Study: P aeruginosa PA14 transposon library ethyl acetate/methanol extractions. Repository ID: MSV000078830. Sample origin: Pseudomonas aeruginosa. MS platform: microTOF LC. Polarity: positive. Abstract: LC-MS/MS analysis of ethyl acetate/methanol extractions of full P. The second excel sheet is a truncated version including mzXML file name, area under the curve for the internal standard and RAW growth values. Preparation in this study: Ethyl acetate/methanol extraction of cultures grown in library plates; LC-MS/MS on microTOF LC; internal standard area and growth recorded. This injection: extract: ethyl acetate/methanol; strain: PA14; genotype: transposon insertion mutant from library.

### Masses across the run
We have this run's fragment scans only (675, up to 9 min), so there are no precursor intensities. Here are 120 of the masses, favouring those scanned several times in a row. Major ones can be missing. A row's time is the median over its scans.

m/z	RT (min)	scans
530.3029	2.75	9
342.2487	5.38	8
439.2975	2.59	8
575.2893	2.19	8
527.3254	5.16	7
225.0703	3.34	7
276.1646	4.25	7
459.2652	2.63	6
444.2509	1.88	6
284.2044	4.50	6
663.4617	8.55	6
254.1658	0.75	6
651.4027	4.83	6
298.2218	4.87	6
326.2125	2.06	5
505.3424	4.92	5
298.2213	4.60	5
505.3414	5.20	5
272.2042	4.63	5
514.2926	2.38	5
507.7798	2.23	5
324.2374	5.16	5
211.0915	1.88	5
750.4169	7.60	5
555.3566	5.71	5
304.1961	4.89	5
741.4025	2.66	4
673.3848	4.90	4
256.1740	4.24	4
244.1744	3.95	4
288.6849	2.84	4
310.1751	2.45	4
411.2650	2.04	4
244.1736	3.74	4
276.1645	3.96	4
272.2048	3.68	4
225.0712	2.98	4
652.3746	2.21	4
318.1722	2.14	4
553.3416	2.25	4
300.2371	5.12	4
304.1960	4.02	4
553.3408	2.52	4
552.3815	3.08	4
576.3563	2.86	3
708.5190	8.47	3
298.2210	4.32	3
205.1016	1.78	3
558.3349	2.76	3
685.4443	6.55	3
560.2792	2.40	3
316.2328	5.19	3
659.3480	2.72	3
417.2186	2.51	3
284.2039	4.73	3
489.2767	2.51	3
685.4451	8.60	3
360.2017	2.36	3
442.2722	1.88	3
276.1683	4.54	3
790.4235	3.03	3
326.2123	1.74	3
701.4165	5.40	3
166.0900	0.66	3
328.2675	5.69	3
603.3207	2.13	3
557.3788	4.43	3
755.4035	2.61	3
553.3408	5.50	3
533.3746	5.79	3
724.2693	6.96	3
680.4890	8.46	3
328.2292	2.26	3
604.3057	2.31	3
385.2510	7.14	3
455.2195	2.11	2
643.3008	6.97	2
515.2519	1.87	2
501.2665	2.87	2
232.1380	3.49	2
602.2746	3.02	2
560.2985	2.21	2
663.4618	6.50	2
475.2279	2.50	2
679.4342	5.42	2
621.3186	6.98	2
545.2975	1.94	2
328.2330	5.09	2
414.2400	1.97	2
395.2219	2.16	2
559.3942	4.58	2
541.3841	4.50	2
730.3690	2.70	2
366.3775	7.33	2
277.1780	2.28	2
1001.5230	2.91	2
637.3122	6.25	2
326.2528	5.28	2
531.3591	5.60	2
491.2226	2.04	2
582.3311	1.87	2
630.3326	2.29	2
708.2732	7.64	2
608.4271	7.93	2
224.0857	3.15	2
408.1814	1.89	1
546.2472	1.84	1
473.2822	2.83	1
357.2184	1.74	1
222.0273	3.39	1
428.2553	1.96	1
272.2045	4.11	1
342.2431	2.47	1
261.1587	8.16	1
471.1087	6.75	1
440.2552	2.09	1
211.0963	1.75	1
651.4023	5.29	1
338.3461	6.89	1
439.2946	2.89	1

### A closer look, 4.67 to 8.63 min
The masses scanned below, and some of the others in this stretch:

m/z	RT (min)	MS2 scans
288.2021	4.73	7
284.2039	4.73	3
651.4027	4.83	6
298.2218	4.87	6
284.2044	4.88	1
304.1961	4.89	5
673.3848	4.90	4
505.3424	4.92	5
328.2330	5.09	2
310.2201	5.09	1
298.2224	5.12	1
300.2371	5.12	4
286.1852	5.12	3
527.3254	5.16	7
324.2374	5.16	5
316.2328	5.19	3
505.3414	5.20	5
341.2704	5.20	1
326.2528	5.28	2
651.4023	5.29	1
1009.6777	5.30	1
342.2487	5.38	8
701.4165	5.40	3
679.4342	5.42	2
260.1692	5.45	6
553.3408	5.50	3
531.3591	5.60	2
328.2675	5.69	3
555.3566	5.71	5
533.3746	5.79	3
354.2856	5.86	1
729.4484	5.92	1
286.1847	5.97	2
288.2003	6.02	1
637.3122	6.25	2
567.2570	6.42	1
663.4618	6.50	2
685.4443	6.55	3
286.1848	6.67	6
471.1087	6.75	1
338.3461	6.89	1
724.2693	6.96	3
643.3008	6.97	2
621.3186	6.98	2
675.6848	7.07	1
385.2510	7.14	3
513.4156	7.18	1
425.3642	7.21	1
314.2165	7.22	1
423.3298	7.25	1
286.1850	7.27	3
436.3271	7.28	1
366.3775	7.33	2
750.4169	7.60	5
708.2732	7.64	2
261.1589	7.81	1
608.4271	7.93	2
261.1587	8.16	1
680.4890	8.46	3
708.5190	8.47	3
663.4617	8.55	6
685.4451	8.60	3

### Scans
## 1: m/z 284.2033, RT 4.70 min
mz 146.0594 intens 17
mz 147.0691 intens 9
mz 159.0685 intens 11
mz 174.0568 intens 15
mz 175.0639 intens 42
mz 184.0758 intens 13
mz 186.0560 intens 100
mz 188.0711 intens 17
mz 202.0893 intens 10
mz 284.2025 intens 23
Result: Tentative composition C19H26NO+. A better scan would help confirm this. Much of the strong signal is not assigned to this ion.

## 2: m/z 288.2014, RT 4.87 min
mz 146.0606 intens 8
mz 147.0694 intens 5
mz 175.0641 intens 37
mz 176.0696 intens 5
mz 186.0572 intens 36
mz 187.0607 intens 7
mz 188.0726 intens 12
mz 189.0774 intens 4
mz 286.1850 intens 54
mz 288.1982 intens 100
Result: Probably not a sample metabolite as such: calcium adduct ion, CaC17H30N+. (p = 0.56)

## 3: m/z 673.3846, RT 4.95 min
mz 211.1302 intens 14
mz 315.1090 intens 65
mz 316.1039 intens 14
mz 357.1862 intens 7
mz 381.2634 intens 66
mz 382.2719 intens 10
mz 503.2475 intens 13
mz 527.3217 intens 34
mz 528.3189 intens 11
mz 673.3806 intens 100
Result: Tentatively Rha-Rha-C10-C10, CCCCCCCC(CC(=O)O)OC(=O)CC(CCCCCCC)OC1OC(C)C(O)C(O)C1OC1OC(C)C(O)C(O)C1O or a related isomer (C32H58O13, [M+Na]+). (p = 0.62).
Fragment ions: 211.1302 C10H20NaO3+; 315.1090 C14H19O8+; 673.3806 C32H58NaO13+ precursor

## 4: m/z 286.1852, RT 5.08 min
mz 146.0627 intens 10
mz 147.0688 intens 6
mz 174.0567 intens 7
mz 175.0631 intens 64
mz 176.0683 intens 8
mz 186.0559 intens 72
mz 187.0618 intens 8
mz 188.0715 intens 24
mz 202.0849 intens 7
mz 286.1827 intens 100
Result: Probably not a sample metabolite as such: calcium adduct ion, CaC15H29NNa+. (p = 0.79)

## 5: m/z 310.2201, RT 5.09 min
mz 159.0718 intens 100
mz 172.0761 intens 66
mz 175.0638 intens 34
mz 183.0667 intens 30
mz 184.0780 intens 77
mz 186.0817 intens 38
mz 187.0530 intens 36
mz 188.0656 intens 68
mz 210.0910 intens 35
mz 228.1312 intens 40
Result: Tentative composition C21H28NO+. A better scan would help confirm this. Much of the strong signal is not assigned to this ion.

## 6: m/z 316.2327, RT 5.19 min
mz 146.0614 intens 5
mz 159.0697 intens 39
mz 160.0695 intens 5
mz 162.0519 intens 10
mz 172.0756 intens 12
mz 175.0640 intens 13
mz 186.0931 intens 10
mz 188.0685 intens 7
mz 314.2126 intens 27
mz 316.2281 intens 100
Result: Tentative composition C20H30NO2+. (p = 0.77).
Fragment ions: 146.0614 C9H8NO+; 172.0756 C11H10NO+; 186.0931 C12H12NO+; 188.0685 C11H10NO2+; 316.2281 C20H30NO2+ precursor

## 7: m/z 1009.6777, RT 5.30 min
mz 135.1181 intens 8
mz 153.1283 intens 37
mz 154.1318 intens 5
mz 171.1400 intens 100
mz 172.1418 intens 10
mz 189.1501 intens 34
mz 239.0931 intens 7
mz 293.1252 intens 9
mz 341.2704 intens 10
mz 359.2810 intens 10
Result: The ion is C52H97O18+. This ion alone may not settle the call. Much of the strong signal is not assigned to this ion.

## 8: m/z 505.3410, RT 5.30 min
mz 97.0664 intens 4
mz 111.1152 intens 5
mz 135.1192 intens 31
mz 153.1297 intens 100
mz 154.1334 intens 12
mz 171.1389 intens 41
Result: [M+H]+ of C26H48O9; probably Rha-C10-C10, CCCCCCCC(CC(=O)O)OC(=O)CC(CCCCCCC)OC1OC(C)C(O)C(O)C1O or a near isomer. Much of the strong signal is not assigned to this ion.

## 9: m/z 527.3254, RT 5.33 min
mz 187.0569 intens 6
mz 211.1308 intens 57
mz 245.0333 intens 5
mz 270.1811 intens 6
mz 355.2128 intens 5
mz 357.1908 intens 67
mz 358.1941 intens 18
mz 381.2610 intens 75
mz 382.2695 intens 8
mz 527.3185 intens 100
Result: Elutes with scan 8, and together they fit one molecule, C26H48O9, as [M+H]+ there and [M+Na]+ here. Tentatively Rha-C10-C10, CCCCCCCC(CC(=O)O)OC(=O)CC(CCCCCCC)OC1OC(C)C(O)C(O)C1O or a related isomer (C26H48O9, [M+Na]+). A better scan would help confirm this. (p = 0.53).
Fragment ions: 187.0569 C6H12NaO5+; 381.2610 C20H38NaO5+; 527.3185 C26H48NaO9+ precursor

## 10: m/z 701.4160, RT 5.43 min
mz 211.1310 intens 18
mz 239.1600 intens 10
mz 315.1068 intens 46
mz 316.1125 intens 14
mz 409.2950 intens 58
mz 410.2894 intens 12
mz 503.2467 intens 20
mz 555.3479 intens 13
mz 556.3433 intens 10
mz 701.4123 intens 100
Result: C34H62NaO13+; most likely C34H62O13 as [M+Na]+. No structure assigned. (p = 0.92).
Fragment ions: 239.1600 C12H24NaO3+; 555.3479 C28H52NaO9+; 701.4123 C34H62NaO13+ precursor

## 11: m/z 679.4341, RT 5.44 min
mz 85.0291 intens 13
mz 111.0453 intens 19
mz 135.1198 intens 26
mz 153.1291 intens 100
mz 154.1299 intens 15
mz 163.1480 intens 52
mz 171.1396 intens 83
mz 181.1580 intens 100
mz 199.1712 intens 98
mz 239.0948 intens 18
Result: Appears at about the same time as scan 10, and together they fit one molecule, C34H62O13, as [M+Na]+ there and [M+H]+ here. Tentatively CCCCCCCCCC(CC(=O)OC(CCCCCCC)CC(=O)O)OC1OC(C)C(O)C(O)C1OC1OC(C)C(O)C(O)C1O or a related isomer (C34H62O13, [M+H]+). (p = 0.52).
Ranked candidates for C34H62O13 [M+H]+: CCCCCCCCCC(CC(=O)OC(CCCCCCC)CC(=O)O)OC1OC(C)C(O)C(O)C1OC1OC(C)C(O)C(O)C1O, p=0.18; CCCCCCCCCC(CC(=O)O)OC(=O)CC(CCCCCCC)OC1OC(C)C(O)C(O)C1OC1OC(C)C(O)C(O)C1O, p=0.14; something else, p=0.68
Fragment ions: 85.0291 C4H5O2+; 111.0453 C6H7O2+; 153.1291 C10H17O+; 163.1480 C12H19+; 171.1396 C10H19O2+; 181.1580 C12H21O+; 199.1712 C12H23O2+

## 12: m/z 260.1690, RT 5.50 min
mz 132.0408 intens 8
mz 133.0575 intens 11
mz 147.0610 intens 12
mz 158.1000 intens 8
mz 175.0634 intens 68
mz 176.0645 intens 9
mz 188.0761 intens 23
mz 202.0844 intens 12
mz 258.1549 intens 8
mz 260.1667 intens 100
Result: Probably not a sample metabolite as such: calcium adduct ion, CaC15H26N+. A better scan would help confirm this. (p = 0.69)

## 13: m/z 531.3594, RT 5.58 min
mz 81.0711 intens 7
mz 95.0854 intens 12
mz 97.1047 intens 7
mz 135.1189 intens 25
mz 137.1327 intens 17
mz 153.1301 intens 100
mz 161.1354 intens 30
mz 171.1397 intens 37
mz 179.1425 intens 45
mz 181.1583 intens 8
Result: Tentative composition C28H51O9+. A better scan would help confirm this. Much of the strong signal is not assigned to this ion.

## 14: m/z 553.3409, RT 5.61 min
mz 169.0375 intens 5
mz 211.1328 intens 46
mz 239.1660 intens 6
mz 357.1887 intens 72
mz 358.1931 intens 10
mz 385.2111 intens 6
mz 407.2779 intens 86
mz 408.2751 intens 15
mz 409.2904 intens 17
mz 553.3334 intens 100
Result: C28H50NaO9+; most likely C28H50O9 as [M+Na]+. No structure assigned. A better scan would help confirm this. (p = 0.89).
Ranked candidates for C28H50O9 [M+Na]+: CCCCCCC=CCC(CC(=O)OC(CCCCCCC)CC(=O)O)OC1OC(C)C(O)C(O)C1O, p=0.16; CCCCCCCC=CC(CC(=O)O)OC(=O)CC(CCCCCCC)OC1OC(C)C(O)C(O)C1O (in silico), p=0.05; something else, p=0.79
Fragment ions: 239.1660 C14H23O3+; 407.2779 C22H40NaO5+; 553.3334 C28H50NaO9+ precursor

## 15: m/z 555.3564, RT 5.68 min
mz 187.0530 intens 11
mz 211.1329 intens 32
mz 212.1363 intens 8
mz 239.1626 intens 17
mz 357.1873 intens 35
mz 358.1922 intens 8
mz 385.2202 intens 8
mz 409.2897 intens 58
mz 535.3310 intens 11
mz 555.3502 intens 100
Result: Tentatively CCCCCCCCCC(CC(=O)O)OC(=O)CC(CCCCCCC)OC1OC(C)C(O)C(O)C1O or a related isomer (C28H52O9, [M+Na]+). (p = 0.51).
Ranked candidates for C28H52O9 [M+Na]+: CCCCCCCCCC(CC(=O)O)OC(=O)CC(CCCCCCC)OC1OC(C)C(O)C(O)C1O, p=0.41; CCCCCCCCCC(CC(=O)OC(CCCCCCC)CC(=O)O)OC1OC(C)C(O)C(O)C1O, p=0.14; something else, p=0.45
Fragment ions: 409.2897 C22H42NaO5+

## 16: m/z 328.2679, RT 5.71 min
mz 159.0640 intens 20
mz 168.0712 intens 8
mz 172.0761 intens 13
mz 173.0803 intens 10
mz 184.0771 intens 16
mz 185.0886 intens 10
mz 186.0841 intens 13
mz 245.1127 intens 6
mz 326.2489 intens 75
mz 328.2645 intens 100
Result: Tentative composition C22H34NO+. A better scan would help confirm this.

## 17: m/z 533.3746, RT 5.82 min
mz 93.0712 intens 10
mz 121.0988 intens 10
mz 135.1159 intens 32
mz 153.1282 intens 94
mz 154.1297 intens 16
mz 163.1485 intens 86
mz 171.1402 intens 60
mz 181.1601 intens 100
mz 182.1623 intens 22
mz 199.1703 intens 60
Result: Comes out with scan 15, and together they fit one molecule, C28H52O9, as [M+Na]+ there and [M+H]+ here. Without that clue: Tentatively CCCCCCCCCC(CC(=O)OC(CCCCCCC)CC(=O)O)OC1OC(C)C(O)C(O)C1O or a related isomer (C28H52O9, [M+H]+). (p = 0.52). Likely class: Fatty Acyls.
Ranked candidates for C28H52O9 [M+H]+: CCCCCCCCCC(CC(=O)OC(CCCCCCC)CC(=O)O)OC1OC(C)C(O)C(O)C1O, p=0.26; CCCCCCCCCC(CC(=O)O)OC(=O)CC(CCCCCCC)OC1OC(C)C(O)C(O)C1O, p=0.18; something else, p=0.56
Fragment ions: 93.0712 C7H9+; 135.1159 C10H15+; 153.1282 C10H17O+; 163.1485 C12H19+; 181.1601 C12H21O+; 199.1703 C12H23O2+

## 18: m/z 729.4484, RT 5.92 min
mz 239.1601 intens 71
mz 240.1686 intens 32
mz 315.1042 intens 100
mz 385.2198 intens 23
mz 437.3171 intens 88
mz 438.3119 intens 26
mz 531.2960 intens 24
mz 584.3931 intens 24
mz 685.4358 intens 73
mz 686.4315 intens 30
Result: C36H66NaO13+; most likely C36H66O13 as [M+Na]+. No structure assigned. A better scan would help confirm this. (p = 0.77).
Ranked candidates for C36H66O13 [M+Na]+: CCCCCCCCCCCC(CC(=O)OC(CCCCCCC)CC(=O)O)OC1OC(C)C(O)C(O)C1OC1OC(C)C(O)C(O)C1O (in silico), p=0.14; something else, p=0.86
Fragment ions: 239.1601 C12H24NaO3+; 531.2960 C23H47O13+

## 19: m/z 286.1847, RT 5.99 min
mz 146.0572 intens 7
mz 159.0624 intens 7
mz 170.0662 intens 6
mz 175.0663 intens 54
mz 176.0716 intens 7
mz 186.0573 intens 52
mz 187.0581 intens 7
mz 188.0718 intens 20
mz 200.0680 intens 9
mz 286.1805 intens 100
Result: Probably not a sample metabolite as such: calcium adduct ion, CaC17H28N+. (p = 0.81)

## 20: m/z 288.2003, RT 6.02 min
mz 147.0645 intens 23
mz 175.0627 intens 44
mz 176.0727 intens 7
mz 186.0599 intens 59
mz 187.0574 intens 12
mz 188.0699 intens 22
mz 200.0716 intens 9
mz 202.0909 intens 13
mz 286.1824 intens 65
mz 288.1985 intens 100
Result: Probably not a sample metabolite as such: magnesium adduct ion, MgC14H29N2ONa+. (p = 0.58)

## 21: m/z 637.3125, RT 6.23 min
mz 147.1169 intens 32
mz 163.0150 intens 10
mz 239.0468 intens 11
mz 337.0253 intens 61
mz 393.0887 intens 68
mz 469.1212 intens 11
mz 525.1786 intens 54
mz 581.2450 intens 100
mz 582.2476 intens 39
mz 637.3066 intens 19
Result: Tentative composition C33H51O8P2+. (p = 0.58).
Ranked candidates for C33H50O8P2 [M+H]+: CC(C)(C)c1ccc(OP2(=O)OCC3(CO2)COP(=O)(Oc2ccc(C(C)(C)C)cc2C(C)(C)C)OC3)c(C(C)(C)C)c1, p=0.47; something else, p=0.53
Fragment ions: 147.1169 C11H15+; 163.0150 C5H8O4P+; 393.0887 C15H23O8P2+; 469.1212 C21H27O8P2+; 525.1786 C25H35O8P2+; 581.2450 C29H43O8P2+; 637.3066 C33H51O8P2+ precursor

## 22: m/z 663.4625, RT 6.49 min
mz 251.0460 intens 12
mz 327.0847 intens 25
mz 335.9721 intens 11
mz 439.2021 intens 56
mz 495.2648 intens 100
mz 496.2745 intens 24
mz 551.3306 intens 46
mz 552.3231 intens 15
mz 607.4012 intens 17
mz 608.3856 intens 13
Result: Tentative composition C42H64O4P+. A better scan would help confirm this. (p = 0.81).
Ranked candidates for C42H63O4P [M+H]+: Tris(2,4-di-tert-butylphenyl)phosphate, CC(C)(C)c1ccc(OP(=O)(Oc2ccc(C(C)(C)C)cc2C(C)(C)C)Oc2ccc(C(C)(C)C)cc2C(C)(C)C)c(C(C)(C)C)c1, p=0.23; something else, p=0.77
Fragment ions: 251.0460 C12H12O4P+; 439.2021 C26H32O4P+; 495.2648 C30H40O4P+; 551.3306 C34H48O4P+

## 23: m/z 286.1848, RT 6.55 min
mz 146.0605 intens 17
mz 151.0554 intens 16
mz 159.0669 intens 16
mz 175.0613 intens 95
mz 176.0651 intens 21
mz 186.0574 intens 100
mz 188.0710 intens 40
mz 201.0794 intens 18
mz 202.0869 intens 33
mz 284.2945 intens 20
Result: Probably not a sample metabolite as such: calcium adduct ion, CaC15H29NNa+. (p = 0.79)

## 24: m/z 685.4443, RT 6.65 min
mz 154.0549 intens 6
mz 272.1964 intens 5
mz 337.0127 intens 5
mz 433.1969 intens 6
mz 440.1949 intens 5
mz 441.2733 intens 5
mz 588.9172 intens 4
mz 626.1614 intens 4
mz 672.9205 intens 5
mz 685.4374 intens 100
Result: Tentative composition C42H63NaO4P+. This ion alone may not settle the call.

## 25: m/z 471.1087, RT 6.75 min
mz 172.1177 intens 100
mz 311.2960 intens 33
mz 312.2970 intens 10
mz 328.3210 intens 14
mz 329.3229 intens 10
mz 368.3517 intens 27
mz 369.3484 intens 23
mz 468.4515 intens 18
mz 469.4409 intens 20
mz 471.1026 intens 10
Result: Tentative composition C26H16N4NaO4+. This ion alone may not settle the call. Much of the strong signal is not assigned to this ion.

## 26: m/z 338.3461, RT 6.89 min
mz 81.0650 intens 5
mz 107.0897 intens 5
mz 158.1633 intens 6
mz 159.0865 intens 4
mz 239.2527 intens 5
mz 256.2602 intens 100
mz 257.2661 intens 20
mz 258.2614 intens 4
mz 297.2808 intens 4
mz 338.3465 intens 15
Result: Tentative composition C22H44NO+. A better scan would help confirm this. Much of the strong signal is not assigned to this ion.

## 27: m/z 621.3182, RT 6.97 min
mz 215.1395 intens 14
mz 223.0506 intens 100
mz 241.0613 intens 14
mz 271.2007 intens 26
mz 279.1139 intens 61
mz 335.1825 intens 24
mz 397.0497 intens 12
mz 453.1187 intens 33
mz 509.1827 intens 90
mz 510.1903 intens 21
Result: Tentative composition C33H51O7P2+. (p = 0.72).
Ranked candidates for C33H50O7P2 [M+H]+: CC(C)(C)c1ccc(OP2OCC3(CO2)COP(=O)(Oc2ccc(C(C)(C)C)cc2C(C)(C)C)OC3)c(C(C)(C)C)c1, p=0.28; something else, p=0.72
Fragment ions: 241.0613 C11H14O4P+; 453.1187 C21H27O7P2+; 509.1827 C25H35O7P2+

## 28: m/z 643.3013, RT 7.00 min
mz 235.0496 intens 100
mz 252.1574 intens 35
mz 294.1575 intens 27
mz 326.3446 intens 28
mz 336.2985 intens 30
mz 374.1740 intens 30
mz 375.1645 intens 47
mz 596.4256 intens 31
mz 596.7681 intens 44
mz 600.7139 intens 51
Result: Tentative composition C33H50NaO7P2+. This ion alone may not settle the call. (p = 0.62)

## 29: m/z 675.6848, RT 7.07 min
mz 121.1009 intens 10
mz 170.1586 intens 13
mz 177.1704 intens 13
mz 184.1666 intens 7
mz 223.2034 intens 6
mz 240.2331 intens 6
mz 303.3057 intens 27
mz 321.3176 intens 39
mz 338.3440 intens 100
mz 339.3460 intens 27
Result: Tentative composition C44H87N2O2+. A better scan would help confirm this. (p = 0.80).
Fragment ions: 121.1009 C9H13+; 223.2034 C15H27O+; 240.2331 C15H30NO+; 303.3057 C22H39+; 321.3176 C22H41O+; 338.3440 C22H44NO+

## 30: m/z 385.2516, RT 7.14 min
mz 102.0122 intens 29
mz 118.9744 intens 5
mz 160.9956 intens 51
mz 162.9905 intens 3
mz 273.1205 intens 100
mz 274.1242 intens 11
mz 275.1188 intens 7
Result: C19H37N4S2+; most likely C19H36N4S2 as [M+H]+. No structure assigned. (p = 0.71).
Ranked candidates for C19H36N4S2 [M+H]+: 6-(dioctylamino)-1H-1,3,5-triazine-2,4-dithione, CCCCCCCCN(CCCCCCCC)c1nc(=S)[nH]c(=S)[nH]1, p=0.10; 6-[bis(2-ethylhexyl)amino]-1H-1,3,5-triazine-2,4-dithione, CCCCC(CC)CN(CC(CC)CCCC)c1nc(=S)[nH]c(=S)[nH]1, p=0.06; something else, p=0.84
Fragment ions: 118.9744 C2H3N2S2+; 273.1205 C11H21N4S2+

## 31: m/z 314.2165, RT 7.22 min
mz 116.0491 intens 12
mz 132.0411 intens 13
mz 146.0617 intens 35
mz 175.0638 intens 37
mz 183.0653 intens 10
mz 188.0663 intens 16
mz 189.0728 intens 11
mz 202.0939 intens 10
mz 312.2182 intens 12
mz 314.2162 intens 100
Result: Reads as metal adduct ion. A better scan would help confirm this. (p = 0.68)

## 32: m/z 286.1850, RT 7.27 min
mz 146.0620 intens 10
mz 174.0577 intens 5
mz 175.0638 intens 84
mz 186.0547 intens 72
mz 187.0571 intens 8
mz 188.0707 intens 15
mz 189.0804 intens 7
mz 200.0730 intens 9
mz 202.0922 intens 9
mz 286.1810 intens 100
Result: Probably not a sample metabolite as such: calcium adduct ion, CaC17H28N+. (p = 0.81)

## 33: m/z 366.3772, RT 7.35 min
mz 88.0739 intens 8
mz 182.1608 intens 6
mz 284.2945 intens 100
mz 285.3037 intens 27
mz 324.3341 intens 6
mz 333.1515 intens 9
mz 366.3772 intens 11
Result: C24H48NO+; most likely C24H47NO as [M+H]+. No structure assigned. (p = 0.90).
Ranked candidates for C24H47NO [M+H]+: N-cyclohexyloctadecanamide, CCCCCCCCCCCCCCCCCC(=O)NC1CCCCC1, p=0.29; something else, p=0.71
Fragment ions: 88.0739 C4H10NO+; 284.2945 C18H38NO+; 366.3772 C24H48NO+ precursor

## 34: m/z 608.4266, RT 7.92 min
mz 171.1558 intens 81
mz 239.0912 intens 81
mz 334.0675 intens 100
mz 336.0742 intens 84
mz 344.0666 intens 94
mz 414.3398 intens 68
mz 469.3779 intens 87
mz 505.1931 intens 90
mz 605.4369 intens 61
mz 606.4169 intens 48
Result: Tentative composition C31H63NO8P+. A better scan would help confirm this.

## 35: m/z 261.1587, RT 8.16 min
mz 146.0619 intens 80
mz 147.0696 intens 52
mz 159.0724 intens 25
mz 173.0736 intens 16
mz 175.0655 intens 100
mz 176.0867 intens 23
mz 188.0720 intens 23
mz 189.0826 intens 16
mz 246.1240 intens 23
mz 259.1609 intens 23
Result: Tentative composition C15H21N2O2+.

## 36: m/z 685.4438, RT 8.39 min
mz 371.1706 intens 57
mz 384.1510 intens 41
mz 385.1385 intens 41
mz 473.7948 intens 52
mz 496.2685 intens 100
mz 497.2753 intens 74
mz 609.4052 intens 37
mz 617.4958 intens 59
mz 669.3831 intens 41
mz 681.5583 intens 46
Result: Likely Tris(2,4-di-tert-butylphenyl)phosphate, CC(C)(C)c1ccc(OP(=O)(Oc2ccc(C(C)(C)C)cc2C(C)(C)C)Oc2ccc(C(C)(C)C)cc2C(C)(C)C)c(C(C)(C)C)c1 (C42H63O4P, [M+Na]+). This ion alone may not settle the call. (p = 0.86).
Fragment ions: 371.1706 C20H29NaO3P+; 497.2753 C28H43NaO4P+

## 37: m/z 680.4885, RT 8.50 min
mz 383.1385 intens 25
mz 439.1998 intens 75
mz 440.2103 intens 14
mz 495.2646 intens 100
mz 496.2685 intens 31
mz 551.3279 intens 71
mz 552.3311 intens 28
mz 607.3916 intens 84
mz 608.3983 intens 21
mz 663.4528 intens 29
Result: Likely Tris(2,4-di-tert-butylphenyl)phosphate, CC(C)(C)c1ccc(OP(=O)(Oc2ccc(C(C)(C)C)cc2C(C)(C)C)Oc2ccc(C(C)(C)C)cc2C(C)(C)C)c(C(C)(C)C)c1 (C42H63O4P, [M+NH4]+). (p = 0.84).
Ranked candidates for C42H63O4P [M+NH4]+: Tris(2,4-di-tert-butylphenyl)phosphate, CC(C)(C)c1ccc(OP(=O)(Oc2ccc(C(C)(C)C)cc2C(C)(C)C)Oc2ccc(C(C)(C)C)cc2C(C)(C)C)c(C(C)(C)C)c1, p=0.84; something else, p=0.16
Fragment ions: 383.1385 C22H24O4P+; 439.1998 C26H32O4P+; 495.2646 C30H40O4P+; 551.3279 C34H48O4P+; 607.3916 C38H56O4P+; 663.4528 C42H64O4P+

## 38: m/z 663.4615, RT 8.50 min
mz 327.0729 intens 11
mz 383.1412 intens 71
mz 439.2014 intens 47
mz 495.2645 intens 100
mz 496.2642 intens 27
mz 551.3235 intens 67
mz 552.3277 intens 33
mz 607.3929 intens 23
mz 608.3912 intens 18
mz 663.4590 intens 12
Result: Comes out with scan 36, and together they fit one molecule, C42H63O4P, as [M+Na]+ there and [M+H]+ here. So this ion is probably C42H64O4P+.
Ranked candidates for C42H63O4P [M+H]+: Tris(2,4-di-tert-butylphenyl)phosphate, CC(C)(C)c1ccc(OP(=O)(Oc2ccc(C(C)(C)C)cc2C(C)(C)C)Oc2ccc(C(C)(C)C)cc2C(C)(C)C)c(C(C)(C)C)c1, p=0.23; something else, p=0.77
Fragment ions: 383.1412 C22H24O4P+; 439.2014 C26H32O4P+; 495.2645 C30H40O4P+; 551.3235 C34H48O4P+; 607.3929 C38H56O4P+; 663.4590 C42H64O4P+ precursor

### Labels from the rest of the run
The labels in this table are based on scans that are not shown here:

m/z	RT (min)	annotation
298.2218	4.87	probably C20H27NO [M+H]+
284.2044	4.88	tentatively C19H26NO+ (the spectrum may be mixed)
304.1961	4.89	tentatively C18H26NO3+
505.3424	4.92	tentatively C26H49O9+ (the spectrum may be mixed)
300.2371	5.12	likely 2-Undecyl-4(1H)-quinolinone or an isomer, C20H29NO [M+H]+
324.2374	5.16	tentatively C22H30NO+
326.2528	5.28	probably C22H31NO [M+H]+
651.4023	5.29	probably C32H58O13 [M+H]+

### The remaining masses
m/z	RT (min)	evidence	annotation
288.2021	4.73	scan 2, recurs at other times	probably a calcium adduct ion (perhaps background, or a peak's tail)
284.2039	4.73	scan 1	tentatively C19H26NO+ (the spectrum may be mixed)
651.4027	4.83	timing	probably [M+H]+ of the molecule that gives 673.3848 (tentatively Rha-Rha-C10-C10 or an isomer)
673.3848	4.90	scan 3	tentatively Rha-Rha-C10-C10 or an isomer, C32H58O13 [M+Na]+
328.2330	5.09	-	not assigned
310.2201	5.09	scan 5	tentatively C21H28NO+ (the spectrum may be mixed)
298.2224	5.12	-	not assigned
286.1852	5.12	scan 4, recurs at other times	probably a calcium adduct ion (perhaps background, or a peak's tail)
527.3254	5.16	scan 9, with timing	probably [M+Na]+ of the molecule that gives 505.3414 (likely Rha-C10-C10 or an isomer)
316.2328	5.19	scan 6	tentatively C20H30NO2+
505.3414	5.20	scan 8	likely Rha-C10-C10 or an isomer, C26H48O9 [M+H]+ (the spectrum may be mixed)
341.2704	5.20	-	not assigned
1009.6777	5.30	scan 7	probably C52H97O18+ (the spectrum may be mixed)
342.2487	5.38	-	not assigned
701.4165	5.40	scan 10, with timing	probably [M+Na]+ of the molecule that gives 679.4342 (C34H62O13)
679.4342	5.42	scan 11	tentatively CCCCCCCCCC(CC(=O)OC(CCCCCCC)CC(=O)O)OC1OC(C)C(O)C(O)C1OC1OC(C)C(O)C(O)C1O or an isomer, C34H62O13 [M+H]+
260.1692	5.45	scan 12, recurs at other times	probably a calcium adduct ion (perhaps background, or a peak's tail)
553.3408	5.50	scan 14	probably C28H50O9 [M+Na]+
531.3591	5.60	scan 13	tentatively C28H51O9+ (the spectrum may be mixed)
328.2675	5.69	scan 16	tentatively C22H34NO+
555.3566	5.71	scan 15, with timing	tentatively CCCCCCCCCC(CC(=O)O)OC(=O)CC(CCCCCCC)OC1OC(C)C(O)C(O)C1O or an isomer, C28H52O9 [M+Na]+, though it may just be [M+Na]+ of the molecule that gives 533.3746 (C28H52O9)
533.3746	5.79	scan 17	tentatively CCCCCCCCCC(CC(=O)OC(CCCCCCC)CC(=O)O)OC1OC(C)C(O)C(O)C1O or an isomer, C28H52O9 [M+H]+
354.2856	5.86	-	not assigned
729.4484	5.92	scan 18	probably C36H66O13 [M+Na]+
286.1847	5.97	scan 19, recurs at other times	probably a calcium adduct ion (perhaps background, or a peak's tail)
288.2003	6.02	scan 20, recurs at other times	probably a magnesium adduct ion (perhaps background, or a peak's tail)
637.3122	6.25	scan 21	tentatively C33H51O8P2+
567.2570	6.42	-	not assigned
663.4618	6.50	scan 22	tentatively C42H64O4P+
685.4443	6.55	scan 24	tentatively C42H63NaO4P+
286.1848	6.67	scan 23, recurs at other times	probably a calcium adduct ion (perhaps background, or a peak's tail)
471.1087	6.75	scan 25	tentatively C26H16N4NaO4+ (the spectrum may be mixed)
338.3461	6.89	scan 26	tentatively C22H44NO+ (the spectrum may be mixed)
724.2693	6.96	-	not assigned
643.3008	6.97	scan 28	tentatively C33H50NaO7P2+
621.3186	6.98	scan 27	tentatively C33H51O7P2+
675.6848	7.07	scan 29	tentatively C44H87N2O2+
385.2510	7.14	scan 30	probably C19H36N4S2 [M+H]+
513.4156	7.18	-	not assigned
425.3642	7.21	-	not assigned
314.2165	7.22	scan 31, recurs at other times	probably a metal adduct ion (perhaps background, or a peak's tail)
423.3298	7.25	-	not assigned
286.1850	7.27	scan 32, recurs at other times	probably a calcium adduct ion (perhaps background, or a peak's tail)
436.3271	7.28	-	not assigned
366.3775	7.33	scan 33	probably C24H47NO [M+H]+
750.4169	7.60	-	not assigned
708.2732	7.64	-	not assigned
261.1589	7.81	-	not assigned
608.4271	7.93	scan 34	tentatively C31H63NO8P+
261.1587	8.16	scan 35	tentatively C15H21N2O2+
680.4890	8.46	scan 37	likely Tris(2,4-di-tert-butylphenyl)phosphate, C42H63O4P [M+NH4]+, usually a lab contaminant
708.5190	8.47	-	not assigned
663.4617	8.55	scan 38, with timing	probably [M+H]+ of the molecule that gives 685.4451 (likely Tris(2,4-di-tert-butylphenyl)phosphate), usually a lab contaminant
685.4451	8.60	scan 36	likely Tris(2,4-di-tert-butylphenyl)phosphate, C42H63O4P [M+Na]+, usually a lab contaminant

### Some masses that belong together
- At 4.90 min, 2 masses probably come from one molecule, tentatively Rha-Rha-C10-C10 or an isomer (C32H58O13): 673.3848 [M+Na]+ and 651.4027 [M+H]+.
- At 5.20 min, 2 masses probably come from one molecule, likely Rha-C10-C10 or an isomer (C26H48O9): 505.3414 [M+H]+ and 527.3254 [M+Na]+.
- At 5.42 min, 2 masses probably come from one molecule, tentatively CCCCCCCCCC(CC(=O)OC(CCCCCCC)CC(=O)O)OC1OC(C)C(O)C(O)C1OC1OC(C)C(O)C(O)C1O or an isomer (C34H62O13): 679.4342 [M+H]+ and 701.4165 [M+Na]+.
- At 8.60 min, 2 masses probably come from one molecule, likely Tris(2,4-di-tert-butylphenyl)phosphate (C42H63O4P), usually a lab contaminant: 685.4451 [M+Na]+ and 663.4617 [M+H]+.